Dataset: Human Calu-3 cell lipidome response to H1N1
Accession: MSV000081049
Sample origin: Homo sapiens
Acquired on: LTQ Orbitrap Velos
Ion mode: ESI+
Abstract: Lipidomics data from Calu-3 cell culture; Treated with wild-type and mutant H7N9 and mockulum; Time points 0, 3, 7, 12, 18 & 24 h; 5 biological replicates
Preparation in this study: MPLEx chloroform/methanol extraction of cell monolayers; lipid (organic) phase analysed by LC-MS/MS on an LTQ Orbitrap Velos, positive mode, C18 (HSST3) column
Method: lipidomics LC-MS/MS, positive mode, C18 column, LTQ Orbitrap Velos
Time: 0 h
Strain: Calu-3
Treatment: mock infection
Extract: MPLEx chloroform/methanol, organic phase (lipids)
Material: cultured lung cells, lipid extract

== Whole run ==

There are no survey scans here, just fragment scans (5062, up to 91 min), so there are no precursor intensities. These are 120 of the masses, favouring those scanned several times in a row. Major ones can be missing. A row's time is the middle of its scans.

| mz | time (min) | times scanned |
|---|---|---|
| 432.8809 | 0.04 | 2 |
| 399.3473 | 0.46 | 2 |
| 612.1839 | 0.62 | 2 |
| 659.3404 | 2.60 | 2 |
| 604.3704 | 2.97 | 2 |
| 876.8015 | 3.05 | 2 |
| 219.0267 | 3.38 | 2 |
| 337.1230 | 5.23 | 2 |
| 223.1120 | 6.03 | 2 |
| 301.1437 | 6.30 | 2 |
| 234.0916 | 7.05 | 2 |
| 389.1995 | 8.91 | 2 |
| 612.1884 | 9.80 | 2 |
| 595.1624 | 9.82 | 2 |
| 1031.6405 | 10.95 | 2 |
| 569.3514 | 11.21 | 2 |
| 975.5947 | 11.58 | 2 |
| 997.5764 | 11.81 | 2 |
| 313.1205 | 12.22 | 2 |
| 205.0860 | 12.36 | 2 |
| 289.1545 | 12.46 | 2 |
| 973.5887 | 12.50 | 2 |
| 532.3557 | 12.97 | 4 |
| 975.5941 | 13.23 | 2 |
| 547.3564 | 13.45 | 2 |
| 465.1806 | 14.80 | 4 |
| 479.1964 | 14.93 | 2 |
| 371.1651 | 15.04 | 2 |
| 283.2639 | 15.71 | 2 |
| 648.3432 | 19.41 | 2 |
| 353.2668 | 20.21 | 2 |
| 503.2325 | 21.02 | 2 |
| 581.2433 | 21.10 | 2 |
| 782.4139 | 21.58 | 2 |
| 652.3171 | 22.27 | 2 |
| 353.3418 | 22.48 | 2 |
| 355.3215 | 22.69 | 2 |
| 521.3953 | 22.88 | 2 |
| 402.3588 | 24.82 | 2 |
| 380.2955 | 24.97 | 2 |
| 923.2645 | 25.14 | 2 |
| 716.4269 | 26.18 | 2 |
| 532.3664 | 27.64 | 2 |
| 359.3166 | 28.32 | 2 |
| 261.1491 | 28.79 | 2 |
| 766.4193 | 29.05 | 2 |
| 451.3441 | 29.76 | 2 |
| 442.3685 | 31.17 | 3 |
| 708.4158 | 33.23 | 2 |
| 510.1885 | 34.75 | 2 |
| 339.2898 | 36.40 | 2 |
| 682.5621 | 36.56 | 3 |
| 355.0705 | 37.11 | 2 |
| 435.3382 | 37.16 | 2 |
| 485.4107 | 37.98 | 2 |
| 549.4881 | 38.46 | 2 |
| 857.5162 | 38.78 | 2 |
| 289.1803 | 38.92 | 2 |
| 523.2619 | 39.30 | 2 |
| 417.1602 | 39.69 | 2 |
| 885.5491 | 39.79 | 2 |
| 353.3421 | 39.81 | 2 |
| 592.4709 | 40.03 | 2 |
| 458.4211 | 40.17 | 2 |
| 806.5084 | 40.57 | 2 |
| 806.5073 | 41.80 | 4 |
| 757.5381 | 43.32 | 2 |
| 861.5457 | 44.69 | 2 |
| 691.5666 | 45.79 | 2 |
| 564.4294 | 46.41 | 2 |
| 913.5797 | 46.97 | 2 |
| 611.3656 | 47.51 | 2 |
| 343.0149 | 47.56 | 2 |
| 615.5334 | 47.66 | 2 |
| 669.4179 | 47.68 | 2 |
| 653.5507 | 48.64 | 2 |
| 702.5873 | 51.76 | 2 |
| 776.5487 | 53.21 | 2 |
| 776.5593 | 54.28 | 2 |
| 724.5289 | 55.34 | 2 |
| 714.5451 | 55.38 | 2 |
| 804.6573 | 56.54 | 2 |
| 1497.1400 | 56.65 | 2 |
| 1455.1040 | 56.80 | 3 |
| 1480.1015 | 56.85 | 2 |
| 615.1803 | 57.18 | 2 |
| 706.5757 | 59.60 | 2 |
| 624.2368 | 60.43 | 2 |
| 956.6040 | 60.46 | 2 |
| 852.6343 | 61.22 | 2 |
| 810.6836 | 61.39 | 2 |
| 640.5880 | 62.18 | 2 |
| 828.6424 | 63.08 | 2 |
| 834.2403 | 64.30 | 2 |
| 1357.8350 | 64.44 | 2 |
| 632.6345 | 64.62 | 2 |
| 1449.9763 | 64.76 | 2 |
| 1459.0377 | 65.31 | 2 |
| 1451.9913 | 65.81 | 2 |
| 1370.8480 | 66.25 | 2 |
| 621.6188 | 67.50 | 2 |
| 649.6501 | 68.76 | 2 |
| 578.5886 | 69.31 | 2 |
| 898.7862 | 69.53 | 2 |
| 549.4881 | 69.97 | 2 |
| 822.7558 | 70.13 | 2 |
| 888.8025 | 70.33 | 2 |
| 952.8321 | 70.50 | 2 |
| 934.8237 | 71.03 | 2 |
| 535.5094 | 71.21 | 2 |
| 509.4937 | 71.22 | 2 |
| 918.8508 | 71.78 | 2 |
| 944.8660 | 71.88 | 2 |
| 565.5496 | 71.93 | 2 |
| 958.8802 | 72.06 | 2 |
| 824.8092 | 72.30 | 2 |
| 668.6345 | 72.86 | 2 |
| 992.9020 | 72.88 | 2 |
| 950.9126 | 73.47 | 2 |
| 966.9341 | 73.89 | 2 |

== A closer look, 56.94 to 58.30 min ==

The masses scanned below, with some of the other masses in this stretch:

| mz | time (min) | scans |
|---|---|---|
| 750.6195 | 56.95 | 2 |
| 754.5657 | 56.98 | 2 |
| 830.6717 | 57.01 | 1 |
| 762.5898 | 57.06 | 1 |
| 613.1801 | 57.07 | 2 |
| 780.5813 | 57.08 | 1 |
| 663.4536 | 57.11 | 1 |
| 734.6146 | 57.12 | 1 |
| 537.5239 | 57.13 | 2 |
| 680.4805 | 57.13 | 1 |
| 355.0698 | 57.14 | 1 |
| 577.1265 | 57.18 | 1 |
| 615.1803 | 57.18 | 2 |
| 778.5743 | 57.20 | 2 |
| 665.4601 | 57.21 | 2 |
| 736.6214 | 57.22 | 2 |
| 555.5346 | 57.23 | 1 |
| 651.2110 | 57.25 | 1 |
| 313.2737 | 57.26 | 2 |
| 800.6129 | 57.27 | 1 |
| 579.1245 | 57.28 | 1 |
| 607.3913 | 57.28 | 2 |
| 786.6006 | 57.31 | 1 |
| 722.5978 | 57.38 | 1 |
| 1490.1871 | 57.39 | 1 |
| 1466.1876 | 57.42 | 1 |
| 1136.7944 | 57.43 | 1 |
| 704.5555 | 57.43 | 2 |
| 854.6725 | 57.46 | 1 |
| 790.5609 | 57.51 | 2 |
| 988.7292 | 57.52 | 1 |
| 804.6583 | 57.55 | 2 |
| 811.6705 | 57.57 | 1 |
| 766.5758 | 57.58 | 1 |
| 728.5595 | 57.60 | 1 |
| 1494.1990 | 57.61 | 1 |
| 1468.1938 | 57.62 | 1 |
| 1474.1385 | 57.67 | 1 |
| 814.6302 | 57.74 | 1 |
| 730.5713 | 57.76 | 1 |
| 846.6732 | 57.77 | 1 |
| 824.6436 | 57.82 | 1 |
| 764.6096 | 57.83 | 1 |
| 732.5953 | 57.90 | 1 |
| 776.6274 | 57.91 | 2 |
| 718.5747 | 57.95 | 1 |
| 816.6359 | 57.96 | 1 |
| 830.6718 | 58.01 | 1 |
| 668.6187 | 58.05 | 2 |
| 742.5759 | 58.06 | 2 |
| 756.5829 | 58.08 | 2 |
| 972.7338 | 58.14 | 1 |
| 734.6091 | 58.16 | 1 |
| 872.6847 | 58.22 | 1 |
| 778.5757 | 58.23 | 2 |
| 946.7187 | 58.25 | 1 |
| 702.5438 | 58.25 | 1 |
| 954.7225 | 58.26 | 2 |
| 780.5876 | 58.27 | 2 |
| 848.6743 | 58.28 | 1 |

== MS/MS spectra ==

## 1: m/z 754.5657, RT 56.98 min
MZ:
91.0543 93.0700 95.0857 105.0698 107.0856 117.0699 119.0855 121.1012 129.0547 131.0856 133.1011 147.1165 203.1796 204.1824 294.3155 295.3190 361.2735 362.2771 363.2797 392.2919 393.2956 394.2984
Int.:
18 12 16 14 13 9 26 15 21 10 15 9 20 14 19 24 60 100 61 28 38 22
Fragments with one fitting formula: 147.1165 C11H15+, 133.1011 C10H13+, 131.0856 C10H11+, 129.0547 C6H9O3+, 121.1012 C9H13+, 119.0855 C9H11+, 117.0699 C9H9+, 107.0856 C8H11+, 105.0698 C8H9+, 95.0857 C7H11+, 93.0700 C7H9+, 91.0543 C7H7+. Possible markers: 91.0543 (benzyl or tropylium). No confident formula. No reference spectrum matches.

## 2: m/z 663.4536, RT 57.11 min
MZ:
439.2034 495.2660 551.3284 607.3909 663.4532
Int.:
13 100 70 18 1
[M+H]+ of C42H63O4P, probably Tris(2,4-di-tert-butylphenyl)phosphate, CC(C)(C)c1ccc(OP(=O)(Oc2ccc(C(C)(C)C)cc2C(C)(C)C)Oc2ccc(C(C)(C)C)cc2C(C)(C)C)c(C(C)(C)C)c1. (p = 0.80). Class: Organic phosphoric acids and derivatives.
Candidates for C42H63O4P [M+H]+, with the chance of each: 0.80 Tris(2,4-di-tert-butylphenyl)phosphate, CC(C)(C)c1ccc(OP(=O)(Oc2ccc(C(C)(C)C)cc2C(C)(C)C)Oc2ccc(C(C)(C)C)cc2C(C)(C)C)c(C(C)(C)C)c1; 0.04 tris(3,5-ditert-butylphenyl) phosphate, CC(C)(C)c1cc(OP(=O)(Oc2cc(C(C)(C)C)cc(C(C)(C)C)c2)Oc2cc(C(C)(C)C)cc(C(C)(C)C)c2)cc(C(C)(C)C)c1; 0.16 something else
Assigned peaks: m/z 439.2034 C26H32O4P+; m/z 495.2660 C30H40O4P+ (loss of C12H24); m/z 551.3284 C34H48O4P+ (loss of C8H16); m/z 607.3909 C38H56O4P+ (loss of C4H8); m/z 663.4532 C42H64O4P+ (precursor)

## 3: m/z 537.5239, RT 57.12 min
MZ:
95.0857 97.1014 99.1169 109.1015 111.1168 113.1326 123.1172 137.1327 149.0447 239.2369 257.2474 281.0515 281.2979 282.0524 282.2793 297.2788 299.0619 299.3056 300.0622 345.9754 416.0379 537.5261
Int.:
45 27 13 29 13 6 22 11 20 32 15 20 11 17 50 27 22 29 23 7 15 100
Fragments with one fitting formula: 149.0447 C5H9O5+, 137.1327 C10H17+, 123.1172 C9H15+, 113.1326 C8H17+, 111.1168 C8H15+, 109.1015 C8H13+, 99.1169 C7H15+, 97.1014 C7H13+, 95.0857 C7H11+. No confident formula. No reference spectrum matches.

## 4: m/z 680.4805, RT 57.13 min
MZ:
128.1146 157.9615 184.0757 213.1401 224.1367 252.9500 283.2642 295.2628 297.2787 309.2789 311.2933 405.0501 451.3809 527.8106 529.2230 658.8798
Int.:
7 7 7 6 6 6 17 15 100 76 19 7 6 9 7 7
The ion is C42H67NO4P+. This ion alone may not settle the call.

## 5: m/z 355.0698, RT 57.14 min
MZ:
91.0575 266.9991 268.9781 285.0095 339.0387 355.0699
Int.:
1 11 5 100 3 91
Reads as siloxane background ion. (p = 0.95)

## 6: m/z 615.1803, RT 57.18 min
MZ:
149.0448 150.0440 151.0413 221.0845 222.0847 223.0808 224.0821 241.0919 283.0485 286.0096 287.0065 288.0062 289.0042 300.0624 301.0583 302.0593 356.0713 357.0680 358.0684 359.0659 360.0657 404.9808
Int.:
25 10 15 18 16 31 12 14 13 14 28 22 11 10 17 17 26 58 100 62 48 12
Formula candidates: C33H31N2O8S+ 0.16. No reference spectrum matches.

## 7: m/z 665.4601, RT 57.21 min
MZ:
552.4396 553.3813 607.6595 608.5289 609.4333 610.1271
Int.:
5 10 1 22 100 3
Best ion formula, uncertain: C42H64O4P+. What was isolated is the M+2 isotope of that ion.

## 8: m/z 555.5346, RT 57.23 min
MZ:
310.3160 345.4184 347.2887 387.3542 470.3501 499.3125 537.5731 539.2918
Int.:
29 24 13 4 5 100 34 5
Best ion formula, uncertain: C35H71O4+. This scan alone may not settle the call. Some main peaks are unassigned, so the spectrum may be mixed.

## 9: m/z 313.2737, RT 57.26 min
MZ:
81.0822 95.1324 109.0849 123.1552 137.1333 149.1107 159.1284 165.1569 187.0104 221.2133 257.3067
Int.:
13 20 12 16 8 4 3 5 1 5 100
The ion is C19H37O3+. This scan alone may not settle the call.

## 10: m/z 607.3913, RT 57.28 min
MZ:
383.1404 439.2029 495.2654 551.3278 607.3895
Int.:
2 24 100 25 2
C38H56O4P+; most likely C38H55O4P as [M+H]+. No structure assigned. (p = 0.88). Class: Organic phosphoric acids and derivatives.
Candidates for C38H55O4P [M+H]+, with the chance of each: 0.16 CC(C)(C)c1ccc(OP(=O)(Oc2ccc(C(C)(C)C)cc2C(C)(C)C)Oc2ccc(C(C)(C)C)cc2C(C)(C)C)cc1 (in silico); 0.04 (2-tert-butylphenyl) bis(2,4-ditert-butylphenyl) phosphate, CC(C)(C)c1ccc(OP(=O)(Oc2ccccc2C(C)(C)C)Oc2ccc(C(C)(C)C)cc2C(C)(C)C)c(C(C)(C)C)c1; 0.80 something else
Assigned peaks: m/z 439.2029 C26H32O4P+ (loss of C12H24); m/z 495.2654 C30H40O4P+ (loss of C8H16); m/z 551.3278 C34H48O4P+ (loss of C4H8); m/z 607.3895 C38H56O4P+ (precursor)

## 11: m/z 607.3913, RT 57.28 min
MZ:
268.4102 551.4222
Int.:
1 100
Best ion formula, uncertain: C38H56O4P+. This scan alone may not settle the call. Some main peaks are unassigned, so the spectrum may be mixed.

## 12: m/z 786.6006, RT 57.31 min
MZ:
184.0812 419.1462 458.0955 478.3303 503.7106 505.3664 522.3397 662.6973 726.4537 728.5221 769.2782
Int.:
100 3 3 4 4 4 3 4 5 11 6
Best ion formula, uncertain: C44H85NO8P+.

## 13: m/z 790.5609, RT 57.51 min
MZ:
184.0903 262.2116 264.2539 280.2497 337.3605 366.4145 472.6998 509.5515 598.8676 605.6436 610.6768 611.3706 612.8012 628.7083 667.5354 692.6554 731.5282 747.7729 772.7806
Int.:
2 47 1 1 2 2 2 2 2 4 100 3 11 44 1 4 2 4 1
The ion is C42H81NO10P+. This scan alone may not settle the call. Some main peaks are unassigned, so the spectrum may be mixed.

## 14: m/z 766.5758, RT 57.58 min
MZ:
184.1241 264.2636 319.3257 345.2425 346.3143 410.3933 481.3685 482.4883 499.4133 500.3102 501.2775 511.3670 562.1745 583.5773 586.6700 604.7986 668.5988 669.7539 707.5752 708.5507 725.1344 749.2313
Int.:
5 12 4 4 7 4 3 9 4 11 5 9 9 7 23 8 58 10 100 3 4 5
Best ion formula, uncertain: C44H81NO7P+. (p = 0.59). Class: Glycerophospholipids.
Assigned peaks: m/z 668.5988 C44H78NO3+ (loss of H3PO4); m/z 707.5752 C43H80O5P+ (loss of CHNO2)

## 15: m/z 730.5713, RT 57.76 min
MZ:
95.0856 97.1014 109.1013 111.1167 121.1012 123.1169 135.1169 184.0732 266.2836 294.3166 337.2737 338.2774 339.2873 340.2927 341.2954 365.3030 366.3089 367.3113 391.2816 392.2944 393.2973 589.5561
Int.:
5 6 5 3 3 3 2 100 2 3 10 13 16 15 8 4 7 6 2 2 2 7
Formula only (level 4): ion C41H81NO7P+; adduct uncertain.
Assigned peaks: m/z 95.0856 C7H11+; m/z 97.1014 C7H13+; m/z 109.1013 C8H13+; m/z 184.0732 C5H15NO4P+; m/z 337.2737 C21H37O3+; m/z 589.5561 C39H73O3+ (loss of C2H8NO4P)

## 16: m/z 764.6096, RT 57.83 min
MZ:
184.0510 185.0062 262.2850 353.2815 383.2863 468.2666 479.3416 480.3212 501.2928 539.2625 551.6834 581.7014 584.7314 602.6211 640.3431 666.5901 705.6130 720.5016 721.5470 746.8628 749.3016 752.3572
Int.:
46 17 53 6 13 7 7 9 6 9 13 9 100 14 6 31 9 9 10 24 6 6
Best ion formula, uncertain: C42H85NO8P+. What was isolated is the M+2 isotope of that ion.

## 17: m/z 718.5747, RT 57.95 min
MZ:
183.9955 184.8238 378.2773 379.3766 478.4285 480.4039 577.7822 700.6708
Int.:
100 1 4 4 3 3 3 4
Best ion formula, uncertain: C40H81NO7P+.

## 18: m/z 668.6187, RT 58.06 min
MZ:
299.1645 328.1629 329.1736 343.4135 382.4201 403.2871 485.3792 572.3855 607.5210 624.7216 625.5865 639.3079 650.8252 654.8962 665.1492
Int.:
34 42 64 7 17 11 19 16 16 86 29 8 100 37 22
The ion is C41H82NO5+. This scan alone may not settle the call.

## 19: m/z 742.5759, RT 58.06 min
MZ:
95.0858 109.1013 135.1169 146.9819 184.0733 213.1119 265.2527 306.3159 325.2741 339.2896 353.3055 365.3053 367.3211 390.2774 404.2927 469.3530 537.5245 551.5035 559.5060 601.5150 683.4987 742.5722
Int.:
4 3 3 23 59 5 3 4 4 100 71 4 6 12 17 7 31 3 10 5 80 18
Best ion formula, uncertain: C42H81NO7P+.
Assigned peaks: m/z 184.0733 C5H15NO4P+; m/z 213.1119 C11H17O4+; m/z 339.2896 C21H39O3+; m/z 353.3055 C22H41O3+; m/z 367.3211 C23H43O3+; m/z 390.2774 C20H41NO4P+; m/z 404.2927 C21H43NO4P+; m/z 537.5245 C35H69O3+; m/z 683.4987 C39H72O7P+ (loss of C3H9N); m/z 742.5722 C42H81NO7P+ (precursor)

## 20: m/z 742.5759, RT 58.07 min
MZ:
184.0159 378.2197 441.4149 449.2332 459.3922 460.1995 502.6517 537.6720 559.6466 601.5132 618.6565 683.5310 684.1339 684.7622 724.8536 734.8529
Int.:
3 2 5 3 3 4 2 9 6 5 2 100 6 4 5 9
Best ion formula, uncertain: C42H81NO7P+. This scan alone may not settle the call.

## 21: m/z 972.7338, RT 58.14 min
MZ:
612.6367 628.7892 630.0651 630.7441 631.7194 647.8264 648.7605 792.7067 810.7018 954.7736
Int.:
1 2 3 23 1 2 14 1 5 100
Best ion formula, uncertain: C54H102NO13+. This scan alone may not settle the call. Some main peaks are unassigned, so the spectrum may be mixed.

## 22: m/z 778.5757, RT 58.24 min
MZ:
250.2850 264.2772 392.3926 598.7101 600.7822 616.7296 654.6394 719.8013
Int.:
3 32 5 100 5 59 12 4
Best ion formula, uncertain: C45H81NO7P+. Some main peaks are unassigned, so the spectrum may be mixed.

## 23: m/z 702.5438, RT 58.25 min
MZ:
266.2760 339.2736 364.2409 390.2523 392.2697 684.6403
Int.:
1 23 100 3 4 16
C39H77NO7P+; most likely C39H76NO7P as [M+H]+. No structure assigned. (p = 0.78) Class: Glycerophospholipids. This scan alone may not settle the call.

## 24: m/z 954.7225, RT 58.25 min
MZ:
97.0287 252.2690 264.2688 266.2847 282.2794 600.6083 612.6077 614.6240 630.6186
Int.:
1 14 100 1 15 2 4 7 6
A weak lead: Hex2Cer 42:2;O2, C54H101NO13, [M+H-H2O]+. (p = 0.60).
Assigned peaks: m/z 252.2690 C17H34N+; m/z 264.2688 C18H34N+; m/z 282.2794 C18H36NO+; m/z 612.6077 C42H78NO+; m/z 614.6240 C42H80NO+; m/z 630.6186 C42H80NO2+

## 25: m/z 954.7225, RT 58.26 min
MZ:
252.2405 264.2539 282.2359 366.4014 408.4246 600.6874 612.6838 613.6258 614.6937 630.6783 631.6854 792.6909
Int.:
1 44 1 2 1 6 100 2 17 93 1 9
The ion is C54H100NO12+. This scan alone may not settle the call.

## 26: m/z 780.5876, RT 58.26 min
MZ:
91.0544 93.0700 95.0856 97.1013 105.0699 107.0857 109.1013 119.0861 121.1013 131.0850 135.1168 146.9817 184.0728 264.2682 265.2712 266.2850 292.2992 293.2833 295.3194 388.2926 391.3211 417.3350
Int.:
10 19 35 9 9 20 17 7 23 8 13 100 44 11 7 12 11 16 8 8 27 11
Best ion formula, uncertain: C45H83NO7P+. This scan alone may not settle the call. (p = 0.71).
Assigned peaks: m/z 91.0544 C7H7+; m/z 93.0700 C7H9+; m/z 95.0856 C7H11+; m/z 97.1013 C7H13+; m/z 105.0699 C8H9+; m/z 107.0857 C8H11+; m/z 109.1013 C8H13+; m/z 119.0861 C9H11+; m/z 121.1013 C9H13+; m/z 131.0850 C10H11+; m/z 135.1168 C10H15+; m/z 184.0728 C5H15NO4P+; m/z 264.2682 C18H34N+; m/z 266.2850 C18H36N+; m/z 292.2992 C20H38N+; m/z 293.2833 C20H37O+; m/z 391.3211 C25H43O3+; m/z 417.3350 C27H45O3+

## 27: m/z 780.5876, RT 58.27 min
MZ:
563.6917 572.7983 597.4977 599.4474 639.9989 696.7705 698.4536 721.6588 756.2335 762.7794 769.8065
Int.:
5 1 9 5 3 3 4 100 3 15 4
Best ion formula, uncertain: C45H83NO7P+. This scan alone may not settle the call. Some main peaks are unassigned, so the spectrum may be mixed.

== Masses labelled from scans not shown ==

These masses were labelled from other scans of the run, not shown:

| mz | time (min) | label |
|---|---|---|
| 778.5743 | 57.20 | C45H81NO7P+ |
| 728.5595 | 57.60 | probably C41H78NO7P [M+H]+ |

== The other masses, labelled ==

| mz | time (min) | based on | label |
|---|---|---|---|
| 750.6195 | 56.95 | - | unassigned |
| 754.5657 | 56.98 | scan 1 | unassigned |
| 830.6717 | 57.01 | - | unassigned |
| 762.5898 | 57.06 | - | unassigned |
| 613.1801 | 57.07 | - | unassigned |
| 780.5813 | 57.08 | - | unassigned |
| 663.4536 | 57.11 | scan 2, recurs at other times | likely Tris(2,4-di-tert-butylphenyl)phosphate, C42H63O4P [M+H]+, usually a lab contaminant (perhaps background, or a peak's tail) |
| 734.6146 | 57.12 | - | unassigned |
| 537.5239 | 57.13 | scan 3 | unassigned |
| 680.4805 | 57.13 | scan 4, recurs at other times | probably C42H67NO4P+ (perhaps background, or a peak's tail) |
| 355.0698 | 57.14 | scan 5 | probably a siloxane background ion |
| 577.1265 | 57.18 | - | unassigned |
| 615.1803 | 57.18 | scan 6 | unassigned |
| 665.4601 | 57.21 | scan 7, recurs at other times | perhaps an isotope peak of C42H64O4P+ (perhaps background, or a peak's tail) |
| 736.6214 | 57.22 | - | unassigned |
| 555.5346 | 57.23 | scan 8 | tentatively C35H71O4+ (the spectrum may be mixed) |
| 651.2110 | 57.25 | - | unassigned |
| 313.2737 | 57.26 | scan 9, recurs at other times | probably C19H37O3+ (perhaps background, or a peak's tail) |
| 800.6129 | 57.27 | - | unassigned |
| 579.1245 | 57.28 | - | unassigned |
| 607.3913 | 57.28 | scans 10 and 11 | probably C38H55O4P [M+H]+ |
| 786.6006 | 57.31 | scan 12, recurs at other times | tentatively C44H85NO8P+ (perhaps background, or a peak's tail) |
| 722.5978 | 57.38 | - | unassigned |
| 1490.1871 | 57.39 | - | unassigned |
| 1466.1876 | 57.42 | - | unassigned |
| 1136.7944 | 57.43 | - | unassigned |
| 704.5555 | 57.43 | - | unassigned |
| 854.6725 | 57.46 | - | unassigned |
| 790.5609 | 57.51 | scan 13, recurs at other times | probably C42H81NO10P+ (the spectrum may be mixed) (perhaps background, or a peak's tail) |
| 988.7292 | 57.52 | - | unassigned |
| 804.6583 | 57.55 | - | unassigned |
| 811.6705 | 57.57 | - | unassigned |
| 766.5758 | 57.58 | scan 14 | tentatively C44H81NO7P+ |
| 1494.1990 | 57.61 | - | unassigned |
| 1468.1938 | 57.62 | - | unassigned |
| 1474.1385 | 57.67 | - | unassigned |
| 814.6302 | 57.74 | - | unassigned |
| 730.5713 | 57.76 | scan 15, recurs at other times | C41H81NO7P+ (perhaps background, or a peak's tail) |
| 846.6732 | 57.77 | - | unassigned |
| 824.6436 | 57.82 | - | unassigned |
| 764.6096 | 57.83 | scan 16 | perhaps an isotope peak of C42H85NO8P+ |
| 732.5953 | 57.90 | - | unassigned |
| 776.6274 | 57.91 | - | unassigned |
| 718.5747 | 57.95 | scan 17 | tentatively C40H81NO7P+ |
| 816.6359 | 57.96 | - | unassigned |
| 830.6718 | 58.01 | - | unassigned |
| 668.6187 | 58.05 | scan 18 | probably C41H82NO5+ |
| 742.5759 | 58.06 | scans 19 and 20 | tentatively C42H81NO7P+ |
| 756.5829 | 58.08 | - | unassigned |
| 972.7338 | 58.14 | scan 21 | tentatively C54H102NO13+ (the spectrum may be mixed) |
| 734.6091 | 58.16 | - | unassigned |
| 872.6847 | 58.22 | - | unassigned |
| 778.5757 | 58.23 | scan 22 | tentatively C45H81NO7P+ (the spectrum may be mixed) |
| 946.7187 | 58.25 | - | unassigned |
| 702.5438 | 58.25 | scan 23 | probably C39H76NO7P [M+H]+ |
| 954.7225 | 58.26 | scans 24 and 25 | tentatively Hex2Cer 42:2;O2, C54H101NO13 [M+H-H2O]+ |
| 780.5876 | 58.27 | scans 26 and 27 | tentatively C45H83NO7P+ |
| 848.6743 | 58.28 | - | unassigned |